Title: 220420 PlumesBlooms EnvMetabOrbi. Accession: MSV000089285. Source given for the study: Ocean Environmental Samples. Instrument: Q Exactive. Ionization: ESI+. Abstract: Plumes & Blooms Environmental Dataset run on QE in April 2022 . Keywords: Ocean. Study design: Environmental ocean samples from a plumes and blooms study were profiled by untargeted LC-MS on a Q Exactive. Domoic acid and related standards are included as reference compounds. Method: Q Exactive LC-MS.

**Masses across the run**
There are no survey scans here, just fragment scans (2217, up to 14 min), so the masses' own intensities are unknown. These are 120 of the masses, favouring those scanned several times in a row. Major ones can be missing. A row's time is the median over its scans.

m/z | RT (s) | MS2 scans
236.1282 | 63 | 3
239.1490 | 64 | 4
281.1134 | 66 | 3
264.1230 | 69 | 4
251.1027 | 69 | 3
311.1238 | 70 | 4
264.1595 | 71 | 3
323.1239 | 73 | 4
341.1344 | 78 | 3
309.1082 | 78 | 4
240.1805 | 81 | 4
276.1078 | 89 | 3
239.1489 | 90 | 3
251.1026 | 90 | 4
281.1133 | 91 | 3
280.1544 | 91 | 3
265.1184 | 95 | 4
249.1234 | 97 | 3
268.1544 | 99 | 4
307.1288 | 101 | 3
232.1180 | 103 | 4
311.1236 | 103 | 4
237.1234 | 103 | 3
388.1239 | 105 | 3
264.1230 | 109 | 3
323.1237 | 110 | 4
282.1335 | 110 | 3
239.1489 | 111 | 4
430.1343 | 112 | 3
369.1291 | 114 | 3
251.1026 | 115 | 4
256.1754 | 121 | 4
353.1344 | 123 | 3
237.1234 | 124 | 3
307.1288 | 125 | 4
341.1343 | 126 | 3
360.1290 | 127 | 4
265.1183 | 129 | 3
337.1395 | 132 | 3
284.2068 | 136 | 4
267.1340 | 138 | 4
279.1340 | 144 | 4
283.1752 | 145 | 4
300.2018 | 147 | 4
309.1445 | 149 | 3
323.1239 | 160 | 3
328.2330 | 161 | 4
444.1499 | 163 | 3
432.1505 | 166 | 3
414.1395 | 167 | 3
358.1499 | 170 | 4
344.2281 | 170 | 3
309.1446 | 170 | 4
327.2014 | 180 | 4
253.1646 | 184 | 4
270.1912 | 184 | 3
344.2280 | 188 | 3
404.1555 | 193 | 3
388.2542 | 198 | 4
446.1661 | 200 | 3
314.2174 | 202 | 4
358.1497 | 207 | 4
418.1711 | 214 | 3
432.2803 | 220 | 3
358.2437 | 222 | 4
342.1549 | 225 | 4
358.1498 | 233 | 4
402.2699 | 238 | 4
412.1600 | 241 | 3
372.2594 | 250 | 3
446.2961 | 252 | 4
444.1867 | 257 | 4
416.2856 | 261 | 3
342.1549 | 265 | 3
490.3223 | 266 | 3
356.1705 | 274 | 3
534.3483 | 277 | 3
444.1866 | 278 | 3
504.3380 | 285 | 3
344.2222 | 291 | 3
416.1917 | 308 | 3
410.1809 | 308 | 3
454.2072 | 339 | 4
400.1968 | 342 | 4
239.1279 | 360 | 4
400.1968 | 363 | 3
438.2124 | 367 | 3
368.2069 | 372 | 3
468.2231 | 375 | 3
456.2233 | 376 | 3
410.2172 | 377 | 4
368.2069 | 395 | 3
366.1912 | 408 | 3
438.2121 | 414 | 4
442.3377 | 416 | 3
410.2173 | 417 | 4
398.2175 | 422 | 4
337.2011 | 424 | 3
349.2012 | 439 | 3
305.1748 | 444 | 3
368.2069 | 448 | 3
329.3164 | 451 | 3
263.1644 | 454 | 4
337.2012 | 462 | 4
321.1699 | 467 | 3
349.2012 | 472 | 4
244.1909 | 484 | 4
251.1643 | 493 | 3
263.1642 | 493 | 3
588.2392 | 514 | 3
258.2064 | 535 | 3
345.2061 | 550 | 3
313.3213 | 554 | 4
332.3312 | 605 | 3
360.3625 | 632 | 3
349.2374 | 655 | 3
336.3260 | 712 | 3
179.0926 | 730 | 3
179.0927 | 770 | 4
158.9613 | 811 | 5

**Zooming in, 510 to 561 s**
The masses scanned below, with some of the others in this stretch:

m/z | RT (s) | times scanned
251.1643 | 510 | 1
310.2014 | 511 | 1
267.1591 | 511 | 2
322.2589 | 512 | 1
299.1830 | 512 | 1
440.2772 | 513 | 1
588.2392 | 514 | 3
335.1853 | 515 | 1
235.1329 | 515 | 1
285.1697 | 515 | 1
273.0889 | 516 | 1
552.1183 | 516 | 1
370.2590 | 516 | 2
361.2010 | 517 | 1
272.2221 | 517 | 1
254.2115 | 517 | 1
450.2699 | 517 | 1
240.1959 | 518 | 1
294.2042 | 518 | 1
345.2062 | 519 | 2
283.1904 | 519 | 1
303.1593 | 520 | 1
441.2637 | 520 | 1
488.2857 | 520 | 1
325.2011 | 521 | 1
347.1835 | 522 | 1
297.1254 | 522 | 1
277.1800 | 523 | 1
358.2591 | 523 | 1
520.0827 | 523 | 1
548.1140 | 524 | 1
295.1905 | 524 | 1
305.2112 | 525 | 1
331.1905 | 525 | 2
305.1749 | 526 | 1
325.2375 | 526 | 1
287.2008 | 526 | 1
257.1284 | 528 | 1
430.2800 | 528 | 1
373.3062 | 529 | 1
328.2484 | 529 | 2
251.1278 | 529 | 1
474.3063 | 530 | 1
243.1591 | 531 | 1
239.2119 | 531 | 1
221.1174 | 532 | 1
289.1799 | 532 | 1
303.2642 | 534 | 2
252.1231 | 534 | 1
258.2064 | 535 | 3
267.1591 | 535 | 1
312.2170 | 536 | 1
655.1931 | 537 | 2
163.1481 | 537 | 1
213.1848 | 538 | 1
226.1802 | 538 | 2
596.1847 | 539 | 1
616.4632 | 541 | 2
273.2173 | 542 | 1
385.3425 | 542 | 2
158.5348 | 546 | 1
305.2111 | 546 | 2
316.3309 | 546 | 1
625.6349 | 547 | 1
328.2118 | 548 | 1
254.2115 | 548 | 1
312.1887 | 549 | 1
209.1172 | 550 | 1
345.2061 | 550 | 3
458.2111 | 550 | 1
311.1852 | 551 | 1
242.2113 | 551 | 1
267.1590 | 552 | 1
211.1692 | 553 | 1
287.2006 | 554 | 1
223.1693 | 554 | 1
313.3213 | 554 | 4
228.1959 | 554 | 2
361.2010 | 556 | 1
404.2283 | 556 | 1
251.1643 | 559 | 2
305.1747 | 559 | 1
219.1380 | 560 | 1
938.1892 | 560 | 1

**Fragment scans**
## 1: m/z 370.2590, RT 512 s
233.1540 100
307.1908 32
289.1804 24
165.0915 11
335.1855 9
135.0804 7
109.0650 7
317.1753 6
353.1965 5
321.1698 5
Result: C20H36NO5+; most likely C20H32O5 as [M+NH4]+. No structure assigned. Some main peaks are unassigned, so the spectrum may be mixed.

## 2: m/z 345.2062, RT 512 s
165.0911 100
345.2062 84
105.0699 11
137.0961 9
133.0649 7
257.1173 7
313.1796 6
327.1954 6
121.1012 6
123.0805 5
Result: Composition C21H29O4+; not identified further. Estimated probability 1.00.
Assigned peaks:
105.0699 C8H9+
121.1012 C9H13+
123.0805 C8H11O+
133.0649 C9H9O+
137.0961 C9H13O+
165.0911 C10H13O2+
257.1173 C16H17O3+ loss of C5H12O
313.1796 C20H25O3+ loss of CH4O
327.1954 C21H27O3+ loss of H2O
345.2062 precursor

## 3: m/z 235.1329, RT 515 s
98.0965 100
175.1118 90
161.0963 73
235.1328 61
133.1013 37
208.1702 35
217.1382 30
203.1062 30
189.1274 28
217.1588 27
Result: Composition C14H19O3+; not identified further. Estimated probability 1.00.
Assigned peaks:
133.1013 C10H13+
161.0963 C11H13O+ loss of C3H6O2
175.1118 C12H15O+ loss of C2H4O2
189.1274 C13H17O+ loss of CH2O2
203.1062 C13H15O2+ loss of CH4O
235.1328 precursor

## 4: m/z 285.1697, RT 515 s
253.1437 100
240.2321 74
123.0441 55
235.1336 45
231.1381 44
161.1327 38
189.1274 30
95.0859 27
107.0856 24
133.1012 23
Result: C15H25O5+; most likely C15H24O5 as [M+H]+. No structure assigned. Estimated probability 0.89.
Assigned peaks:
95.0859 C7H11+
107.0856 C8H11+
123.0441 C7H7O2+
133.1012 C10H13+
161.1327 C12H17+
189.1274 C13H17O+
231.1381 C15H19O2+ loss of 3 H2O
235.1336 C14H19O3+
253.1437 C14H21O4+ loss of CH4O

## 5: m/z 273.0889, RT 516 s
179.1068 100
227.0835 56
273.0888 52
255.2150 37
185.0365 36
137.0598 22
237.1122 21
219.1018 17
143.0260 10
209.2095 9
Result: Composition C14H18KO3+; not identified further. This ion alone may not settle the call. Estimated probability 0.95.
Assigned peaks:
137.0598 C8H9O2+
143.0260 C8H8K+
179.1068 C11H15O2+ loss of C3H3KO
185.0365 C10H10KO+ loss of C4H8O2
219.1018 C13H15O3+ loss of CH3K
227.0835 C13H16KO+ loss of CH2O2
273.0888 precursor

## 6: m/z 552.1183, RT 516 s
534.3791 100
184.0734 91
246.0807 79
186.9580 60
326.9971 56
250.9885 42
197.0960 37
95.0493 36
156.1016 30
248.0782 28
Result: Fragments with one fitting formula: 156.1016 C8H14NO2+, 95.0493 C6H7O+.

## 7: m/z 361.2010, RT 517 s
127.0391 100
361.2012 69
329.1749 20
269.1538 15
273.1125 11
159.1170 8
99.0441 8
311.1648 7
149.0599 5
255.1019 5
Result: Composition C21H29O5+; not identified further. Estimated probability 0.98.
Assigned peaks:
99.0441 C5H7O2+
127.0391 C6H7O3+
149.0599 C9H9O2+
159.1170 C12H15+
269.1538 C18H21O2+ loss of C3H8O3
273.1125 C16H17O4+ loss of C5H12O
311.1648 C20H23O3+
329.1749 C20H25O4+ loss of CH4O
361.2012 precursor

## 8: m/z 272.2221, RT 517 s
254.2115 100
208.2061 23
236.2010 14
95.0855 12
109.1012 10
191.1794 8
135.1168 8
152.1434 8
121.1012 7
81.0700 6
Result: C15H30NO3+; most likely C15H29NO3 as [M+H]+. No structure assigned. Estimated probability 0.98.
Assigned peaks:
81.0700 C6H9+
95.0855 C7H11+
109.1012 C8H13+
121.1012 C9H13+
135.1168 C10H15+
152.1434 C10H18N+
191.1794 C14H23+
208.2061 C14H26N+ loss of CH2O2 + H2O
236.2010 C15H26NO+ loss of 2 H2O
254.2115 C15H28NO2+ loss of H2O
Ranked candidates for C15H29NO3 [M+H]+:
15-amino-15-oxopentadecanoic acid, NC(=O)CCCCCCCCCCCCCC(=O)O (in silico): 16%
other: 84%

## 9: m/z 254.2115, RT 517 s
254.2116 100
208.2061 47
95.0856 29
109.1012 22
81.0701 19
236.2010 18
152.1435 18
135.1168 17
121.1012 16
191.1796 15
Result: Comes out with scan 8, and together they fit one molecule, C15H29NO3, as [M+H]+ there and [M+H-H2O]+ here. That would make the ion C15H28NO2+.
Assigned peaks:
81.0701 C6H9+
95.0856 C7H11+
109.1012 C8H13+
121.1012 C9H13+
135.1168 C10H15+
152.1435 C10H18N+
191.1796 C14H23+ loss of CH5NO2
208.2061 C14H26N+ loss of CH2O2
236.2010 C15H26NO+ loss of H2O
254.2116 precursor

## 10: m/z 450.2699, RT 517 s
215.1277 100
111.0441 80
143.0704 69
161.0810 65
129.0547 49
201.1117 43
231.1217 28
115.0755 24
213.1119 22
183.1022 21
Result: C21H40NO9+; most likely C21H36O9 as [M+NH4]+. No structure assigned. Estimated probability 0.97.
Assigned peaks:
111.0441 C6H7O2+
115.0755 C6H11O2+
129.0547 C6H9O3+
143.0704 C7H11O3+
161.0810 C7H13O4+
183.1022 C10H15O3+
201.1117 C10H17O4+
213.1119 C11H17O4+
215.1277 C11H19O4+

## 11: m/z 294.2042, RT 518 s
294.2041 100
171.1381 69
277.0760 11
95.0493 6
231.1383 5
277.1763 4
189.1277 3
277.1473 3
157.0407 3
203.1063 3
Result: Appears at about the same time as scan 8, and together they fit one molecule, C15H29NO3, as [M+H]+ there and [M+Na]+ here. That would make the ion C15H29NNaO3+.
Assigned peaks:
95.0493 C6H7O+
171.1381 C10H19O2+
189.1277 C13H17O+
294.2041 precursor

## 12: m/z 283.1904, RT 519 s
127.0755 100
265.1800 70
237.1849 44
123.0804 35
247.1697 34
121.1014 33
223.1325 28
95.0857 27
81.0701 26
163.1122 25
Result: C16H27O4+; most likely C16H26O4 as [M+H]+. No structure assigned. Estimated probability 0.72.
Assigned peaks:
81.0701 C6H9+
95.0857 C7H11+
121.1014 C9H13+
123.0804 C8H11O+
127.0755 C7H11O2+
163.1122 C11H15O+
223.1325 C13H19O3+ loss of C3H8O
237.1849 C15H25O2+ loss of CH2O2
247.1697 C16H23O2+ loss of 2 H2O
265.1800 C16H25O3+ loss of H2O

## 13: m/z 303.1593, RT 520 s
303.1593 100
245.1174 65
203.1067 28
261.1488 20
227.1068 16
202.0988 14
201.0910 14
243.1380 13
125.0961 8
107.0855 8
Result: Composition C18H23O4+; not identified further. Estimated probability 1.00.
Assigned peaks:
107.0855 C8H11+
125.0961 C8H13O+
201.0910 C13H13O2+
202.0988 C13H14O2+•
203.1067 C13H15O2+
227.1068 C15H15O2+ loss of C3H8O2
243.1380 C16H19O2+ loss of C2H4O2
245.1174 C15H17O3+ loss of C3H6O
261.1488 C16H21O3+ loss of C2H2O
303.1593 precursor

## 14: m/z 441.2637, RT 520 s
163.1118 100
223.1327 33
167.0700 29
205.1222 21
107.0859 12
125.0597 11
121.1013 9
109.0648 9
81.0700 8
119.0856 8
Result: Tentative formulas, best first: C27H37O5+ 0.90. Under C27H37O5+: fragment formulas: 223.1327 C13H19O3+, 205.1222 C13H17O2+, 167.0700 C9H11O3+, 163.1118 C11H15O+, 125.0597 C7H9O2+, 121.1013 C9H13+, 119.0856 C9H11+, 109.0648 C7H9O+, 107.0859 C8H11+, 81.0700 C6H9+.

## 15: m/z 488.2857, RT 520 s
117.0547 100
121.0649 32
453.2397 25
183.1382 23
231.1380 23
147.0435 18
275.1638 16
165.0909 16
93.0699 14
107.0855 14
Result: Best ion formula, uncertain: C24H42NO9+. Estimated probability 0.56.
Assigned peaks:
93.0699 C7H9+
107.0855 C8H11+
117.0547 C5H9O3+
121.0649 C8H9O+
147.0435 C9H7O2+
165.0909 C10H13O2+
183.1382 C11H19O2+
231.1380 C15H19O2+

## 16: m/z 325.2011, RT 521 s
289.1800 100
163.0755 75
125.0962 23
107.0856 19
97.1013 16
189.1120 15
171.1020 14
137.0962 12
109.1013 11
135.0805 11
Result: Composition C18H29O5+; not identified further. Estimated probability 1.00.
Assigned peaks:
97.1013 C7H13+
107.0856 C8H11+
109.1013 C8H13+
125.0962 C8H13O+
135.0805 C9H11O+
137.0962 C9H13O+
163.0755 C10H11O2+
171.1020 C9H15O3+
189.1120 C9H17O4+
289.1800 C18H25O3+ loss of 2 H2O

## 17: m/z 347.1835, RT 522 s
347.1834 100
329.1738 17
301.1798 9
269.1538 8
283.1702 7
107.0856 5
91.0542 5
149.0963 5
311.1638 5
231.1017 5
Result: Neutral losses: H2O to 329.1738. Fragments with one fitting formula: 149.0963 C10H13O+, 107.0856 C8H11+, 91.0542 C7H7+. Commonly read as 91.0542 (benzyl or tropylium), though other structures fit.

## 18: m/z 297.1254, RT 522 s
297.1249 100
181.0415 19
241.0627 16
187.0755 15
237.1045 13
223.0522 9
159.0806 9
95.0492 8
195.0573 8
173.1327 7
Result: Best ion formula, uncertain: C16H22ClO3+. Estimated probability 0.65.
Assigned peaks:
95.0492 C6H7O+
159.0806 C11H11O+
173.1327 C13H17+
181.0415 C10H10ClO+
195.0573 C11H12ClO+
223.0522 C12H12ClO2+ loss of C4H10O
237.1045 C14H18ClO+ loss of C2H4O2
241.0627 C12H14ClO3+ loss of C4H8
297.1249 precursor

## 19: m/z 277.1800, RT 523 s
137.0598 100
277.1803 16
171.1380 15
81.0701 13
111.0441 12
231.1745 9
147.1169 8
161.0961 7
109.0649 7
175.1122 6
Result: Composition C17H25O3+; not identified further. Estimated probability 1.00.
Assigned peaks:
81.0701 C6H9+
109.0649 C7H9O+
111.0441 C6H7O2+
137.0598 C8H9O2+
147.1169 C11H15+
161.0961 C11H13O+
171.1380 C10H19O2+
175.1122 C12H15O+
231.1745 C16H23O+ loss of CH2O2
277.1803 precursor

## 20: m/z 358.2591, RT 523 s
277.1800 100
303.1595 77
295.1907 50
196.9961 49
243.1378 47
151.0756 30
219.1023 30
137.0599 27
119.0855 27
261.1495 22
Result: Best ion formula, uncertain: C19H36NO5+. Estimated probability 0.56.
Assigned peaks:
119.0855 C9H11+
137.0599 C8H9O2+
151.0756 C9H11O2+
277.1800 C17H25O3+
295.1907 C17H27O4+

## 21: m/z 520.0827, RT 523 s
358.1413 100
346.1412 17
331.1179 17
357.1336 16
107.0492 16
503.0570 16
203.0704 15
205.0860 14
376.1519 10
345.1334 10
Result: Neutral losses: NH3 to 503.0570. Fragments with one fitting formula: 107.0492 C7H7O+. Tentative formulas, best first: C25H23KNO7S+ 0.09; C24H23ClNO8S+ 0.08.

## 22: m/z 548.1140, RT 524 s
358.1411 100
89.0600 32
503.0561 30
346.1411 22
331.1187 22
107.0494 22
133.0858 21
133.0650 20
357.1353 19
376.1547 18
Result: Neutral losses: C2H7N to 503.0561. Fragments with one fitting formula: 133.0858 C6H13O3+, 107.0494 C7H7O+, 89.0600 C4H9O2+. Commonly read as 133.0858 (polyethylene glycol unit), 89.0600 (polyethylene glycol unit), though other structures fit.

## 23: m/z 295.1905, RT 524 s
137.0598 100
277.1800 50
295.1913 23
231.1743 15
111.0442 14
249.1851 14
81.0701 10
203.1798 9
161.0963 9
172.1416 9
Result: Composition C17H27O4+; not identified further. Estimated probability 0.99.
Assigned peaks:
81.0701 C6H9+
111.0442 C6H7O2+
137.0598 C8H9O2+
161.0963 C11H13O+
203.1798 C15H23+ loss of C2H4O4
231.1743 C16H23O+ loss of CH2O2 + H2O
249.1851 C16H25O2+ loss of CH2O2
277.1800 C17H25O3+ loss of H2O
295.1913 precursor

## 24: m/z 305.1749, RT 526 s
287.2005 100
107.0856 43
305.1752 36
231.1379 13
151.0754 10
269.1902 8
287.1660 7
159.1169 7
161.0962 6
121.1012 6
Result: Composition C18H25O4+; not identified further.

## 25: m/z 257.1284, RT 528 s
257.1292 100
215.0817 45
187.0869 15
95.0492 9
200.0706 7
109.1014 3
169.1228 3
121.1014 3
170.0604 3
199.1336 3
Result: Level 3: C15H16N2O2 | [M+H]+ | IPPD-Q or isomer | CC(C)NC1=CC(=O)C(Nc2ccccc2)=CC1=O.
Assigned peaks:
170.0604 C11H8NO+ loss of C4H9NO
187.0869 C11H11N2O+ loss of C4H6O
200.0706 C12H10NO2+ loss of C3H7N
215.0817 C12H11N2O2+ loss of C3H6
257.1292 precursor

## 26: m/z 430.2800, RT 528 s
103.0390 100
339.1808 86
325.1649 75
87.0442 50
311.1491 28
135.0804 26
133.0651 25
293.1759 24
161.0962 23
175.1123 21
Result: Best ion formula, uncertain: C22H40NO7+. Estimated probability 0.75.
Assigned peaks:
87.0442 C4H7O2+
103.0390 C4H7O3+
133.0651 C9H9O+
135.0804 C9H11O+
161.0962 C11H13O+
175.1123 C12H15O+

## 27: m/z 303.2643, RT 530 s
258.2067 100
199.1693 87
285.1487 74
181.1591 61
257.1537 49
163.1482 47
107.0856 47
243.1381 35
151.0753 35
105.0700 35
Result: Neutral losses: C2H7N to 258.2067.

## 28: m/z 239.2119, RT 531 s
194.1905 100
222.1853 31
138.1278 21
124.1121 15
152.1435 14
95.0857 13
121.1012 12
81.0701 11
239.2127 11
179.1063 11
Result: Composition C14H27N2O+; not identified further. Estimated probability 0.99.
Assigned peaks:
81.0701 C6H9+
95.0857 C7H11+
121.1012 C9H13+
124.1121 C8H14N+
138.1278 C9H16N+
152.1435 C10H18N+ loss of C4H9NO
194.1905 C13H24N+ loss of CH3NO
222.1853 C14H24NO+ loss of NH3
239.2127 precursor

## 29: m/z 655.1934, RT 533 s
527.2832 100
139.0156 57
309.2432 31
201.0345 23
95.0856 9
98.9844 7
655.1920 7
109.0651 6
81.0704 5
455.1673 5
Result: Fragments with one fitting formula: 109.0651 C7H9O+, 95.0856 C7H11+, 81.0704 C6H9+.

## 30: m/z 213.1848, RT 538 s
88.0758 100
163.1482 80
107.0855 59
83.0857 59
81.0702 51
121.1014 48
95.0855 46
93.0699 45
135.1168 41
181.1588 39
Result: Best ion formula, uncertain: C13H25O2+. The call may need more than this one scan. Estimated probability 0.83.
Assigned peaks:
81.0702 C6H9+
83.0857 C6H11+
93.0699 C7H9+
95.0855 C7H11+
107.0855 C8H11+
135.1168 C10H15+
163.1482 C12H19+
181.1588 C12H21O+ loss of CH4O

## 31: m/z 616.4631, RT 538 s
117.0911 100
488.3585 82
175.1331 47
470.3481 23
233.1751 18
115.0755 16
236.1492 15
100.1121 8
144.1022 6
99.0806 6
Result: Likely PPG (10), CC(O)COC(C)COC(C)COC(C)COC(C)COC(C)COC(C)COC(C)COC(C)COC(C)CO or a close isomer (C30H62O11, [M+NH4]+). Estimated probability 0.82.
Assigned peaks:
99.0806 C6H11O+
115.0755 C6H11O2+
117.0911 C6H13O2+
175.1331 C9H19O3+
233.1751 C12H25O4+
236.1492 C10H22NO5+
Ranked candidates for C30H62O11 [M+NH4]+:
PPG (10), CC(O)COC(C)COC(C)COC(C)COC(C)COC(C)COC(C)COC(C)COC(C)COC(C)CO: 38%
other: 62%

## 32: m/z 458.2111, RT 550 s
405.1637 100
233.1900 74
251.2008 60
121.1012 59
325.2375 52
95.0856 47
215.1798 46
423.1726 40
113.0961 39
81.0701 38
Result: Tentative formulas, best first: C24H32N3O4S+ 0.69. Top candidate: [M+H]+ of C24H31N3O4S. Under C24H32N3O4S+: assigned product ions: 405.1637 C24H25N2O2S+, 251.2008 C16H27O2+, 233.1900 C16H25O+, 215.1798 C16H23+, 121.1012 C9H13+, 113.0961 C7H13O+, 95.0856 C7H11+, 81.0701 C6H9+.

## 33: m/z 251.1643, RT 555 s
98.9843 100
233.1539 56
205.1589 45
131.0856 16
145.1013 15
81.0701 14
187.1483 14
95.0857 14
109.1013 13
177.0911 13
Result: Composition C15H23O3+; not identified further. Estimated probability 1.00.
Assigned peaks:
81.0701 C6H9+
95.0857 C7H11+
109.1013 C8H13+
131.0856 C10H11+
145.1013 C11H13+
177.0911 C11H13O2+ loss of C4H10O
187.1483 C14H19+ loss of CH2O2 + H2O
205.1589 C14H21O+ loss of CH2O2
233.1539 C15H21O2+ loss of H2O

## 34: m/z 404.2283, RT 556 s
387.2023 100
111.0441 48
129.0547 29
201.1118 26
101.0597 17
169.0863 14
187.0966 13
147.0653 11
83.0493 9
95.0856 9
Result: C19H34NO8+; most likely C19H30O8 as [M+NH4]+. No structure assigned. Estimated probability 0.95.
Assigned peaks:
83.0493 C5H7O+
95.0856 C7H11+
101.0597 C5H9O2+
111.0441 C6H7O2+
129.0547 C6H9O3+
147.0653 C6H11O4+
169.0863 C9H13O3+
187.0966 C9H15O4+
201.1118 C10H17O4+
387.2023 C19H31O8+ loss of NH3

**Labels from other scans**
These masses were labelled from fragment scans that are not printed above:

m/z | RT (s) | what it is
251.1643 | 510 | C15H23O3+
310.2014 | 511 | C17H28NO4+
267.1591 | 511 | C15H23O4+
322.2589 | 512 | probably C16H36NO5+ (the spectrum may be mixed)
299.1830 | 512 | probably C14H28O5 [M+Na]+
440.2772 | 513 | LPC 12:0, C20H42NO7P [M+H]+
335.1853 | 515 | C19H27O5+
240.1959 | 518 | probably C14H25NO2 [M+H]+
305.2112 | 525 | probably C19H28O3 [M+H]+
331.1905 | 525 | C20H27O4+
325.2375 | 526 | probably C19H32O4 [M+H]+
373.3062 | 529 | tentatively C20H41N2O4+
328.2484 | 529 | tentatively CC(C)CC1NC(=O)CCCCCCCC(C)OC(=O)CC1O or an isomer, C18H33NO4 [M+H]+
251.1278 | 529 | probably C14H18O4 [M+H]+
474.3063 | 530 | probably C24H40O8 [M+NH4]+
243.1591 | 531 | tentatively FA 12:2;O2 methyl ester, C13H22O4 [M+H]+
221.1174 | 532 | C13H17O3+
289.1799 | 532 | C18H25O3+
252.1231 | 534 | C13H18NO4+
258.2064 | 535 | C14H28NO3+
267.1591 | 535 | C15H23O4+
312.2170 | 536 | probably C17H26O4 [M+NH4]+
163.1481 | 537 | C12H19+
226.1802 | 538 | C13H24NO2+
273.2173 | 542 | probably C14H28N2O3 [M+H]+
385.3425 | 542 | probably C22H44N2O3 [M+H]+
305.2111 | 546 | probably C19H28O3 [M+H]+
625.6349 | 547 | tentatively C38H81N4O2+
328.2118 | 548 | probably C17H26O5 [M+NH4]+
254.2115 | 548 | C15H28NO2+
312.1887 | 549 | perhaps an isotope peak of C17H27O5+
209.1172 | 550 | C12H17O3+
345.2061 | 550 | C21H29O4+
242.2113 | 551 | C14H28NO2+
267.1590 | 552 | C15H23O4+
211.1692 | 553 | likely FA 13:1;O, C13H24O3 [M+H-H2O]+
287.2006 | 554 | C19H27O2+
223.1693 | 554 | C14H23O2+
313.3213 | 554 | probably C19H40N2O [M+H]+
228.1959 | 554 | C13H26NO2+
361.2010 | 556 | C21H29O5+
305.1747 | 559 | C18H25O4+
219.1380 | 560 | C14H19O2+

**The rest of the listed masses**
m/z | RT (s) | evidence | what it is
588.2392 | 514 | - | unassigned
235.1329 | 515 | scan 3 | C14H19O3+
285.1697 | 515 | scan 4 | probably C15H24O5 [M+H]+
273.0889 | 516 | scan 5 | probably C14H18KO3+
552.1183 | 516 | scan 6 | unassigned
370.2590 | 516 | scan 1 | probably C20H32O5 [M+NH4]+ (the spectrum may be mixed)
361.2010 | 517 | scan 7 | C21H29O5+
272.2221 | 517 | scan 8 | probably C15H29NO3 [M+H]+
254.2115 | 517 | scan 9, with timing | probably [M+H-H2O]+ of the molecule that gives 272.2221 (C15H29NO3)
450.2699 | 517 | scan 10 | probably C21H36O9 [M+NH4]+
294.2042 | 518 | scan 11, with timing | probably [M+Na]+ of the molecule that gives 272.2221 (C15H29NO3)
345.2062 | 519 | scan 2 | C21H29O4+
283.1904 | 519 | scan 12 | probably C16H26O4 [M+H]+
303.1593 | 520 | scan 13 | C18H23O4+
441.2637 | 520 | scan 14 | unassigned
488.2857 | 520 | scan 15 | tentatively C24H42NO9+
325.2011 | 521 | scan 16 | C18H29O5+
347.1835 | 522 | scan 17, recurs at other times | unassigned (perhaps background, or a peak's tail)
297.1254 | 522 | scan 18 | tentatively C16H22ClO3+
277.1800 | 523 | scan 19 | C17H25O3+
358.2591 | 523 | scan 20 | tentatively C19H36NO5+
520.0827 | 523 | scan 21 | unassigned
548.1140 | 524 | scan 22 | unassigned
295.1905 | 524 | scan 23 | C17H27O4+
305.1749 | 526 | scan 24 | probably C18H25O4+
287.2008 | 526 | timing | probably [M+H-H2O]+ of the molecule that gives 305.2112 (C19H28O3)
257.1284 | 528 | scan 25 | tentatively IPPD-Q or an isomer, C15H16N2O2 [M+H]+, usually a lab contaminant
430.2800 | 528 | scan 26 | tentatively C22H40NO7+
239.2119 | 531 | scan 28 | C14H27N2O+
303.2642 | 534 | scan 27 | unassigned
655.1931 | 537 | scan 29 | unassigned
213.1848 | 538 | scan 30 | tentatively C13H25O2+
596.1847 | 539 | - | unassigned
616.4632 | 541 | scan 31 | likely PPG (10) or an isomer, C30H62O11 [M+NH4]+, usually a lab contaminant
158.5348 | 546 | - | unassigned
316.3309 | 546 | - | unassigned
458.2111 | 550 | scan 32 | unassigned
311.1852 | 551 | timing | probably [M+H]+ of the molecule that gives 328.2118 (C17H26O5)
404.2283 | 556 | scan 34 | probably C19H30O8 [M+NH4]+
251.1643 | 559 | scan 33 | C15H23O3+
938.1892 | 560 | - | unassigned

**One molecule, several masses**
- At 517 s, 3 masses probably come from one molecule, C15H29NO3: 272.2221 [M+H]+, 294.2042 [M+Na]+ and 254.2115 [M+H-H2O]+.
- At 525 s, 2 masses probably come from one molecule, C19H28O3: 305.2112 [M+H]+ and 287.2008 [M+H-H2O]+.
- At 548 s, 2 masses probably come from one molecule, C17H26O5: 328.2118 [M+NH4]+ and 311.1852 [M+H]+.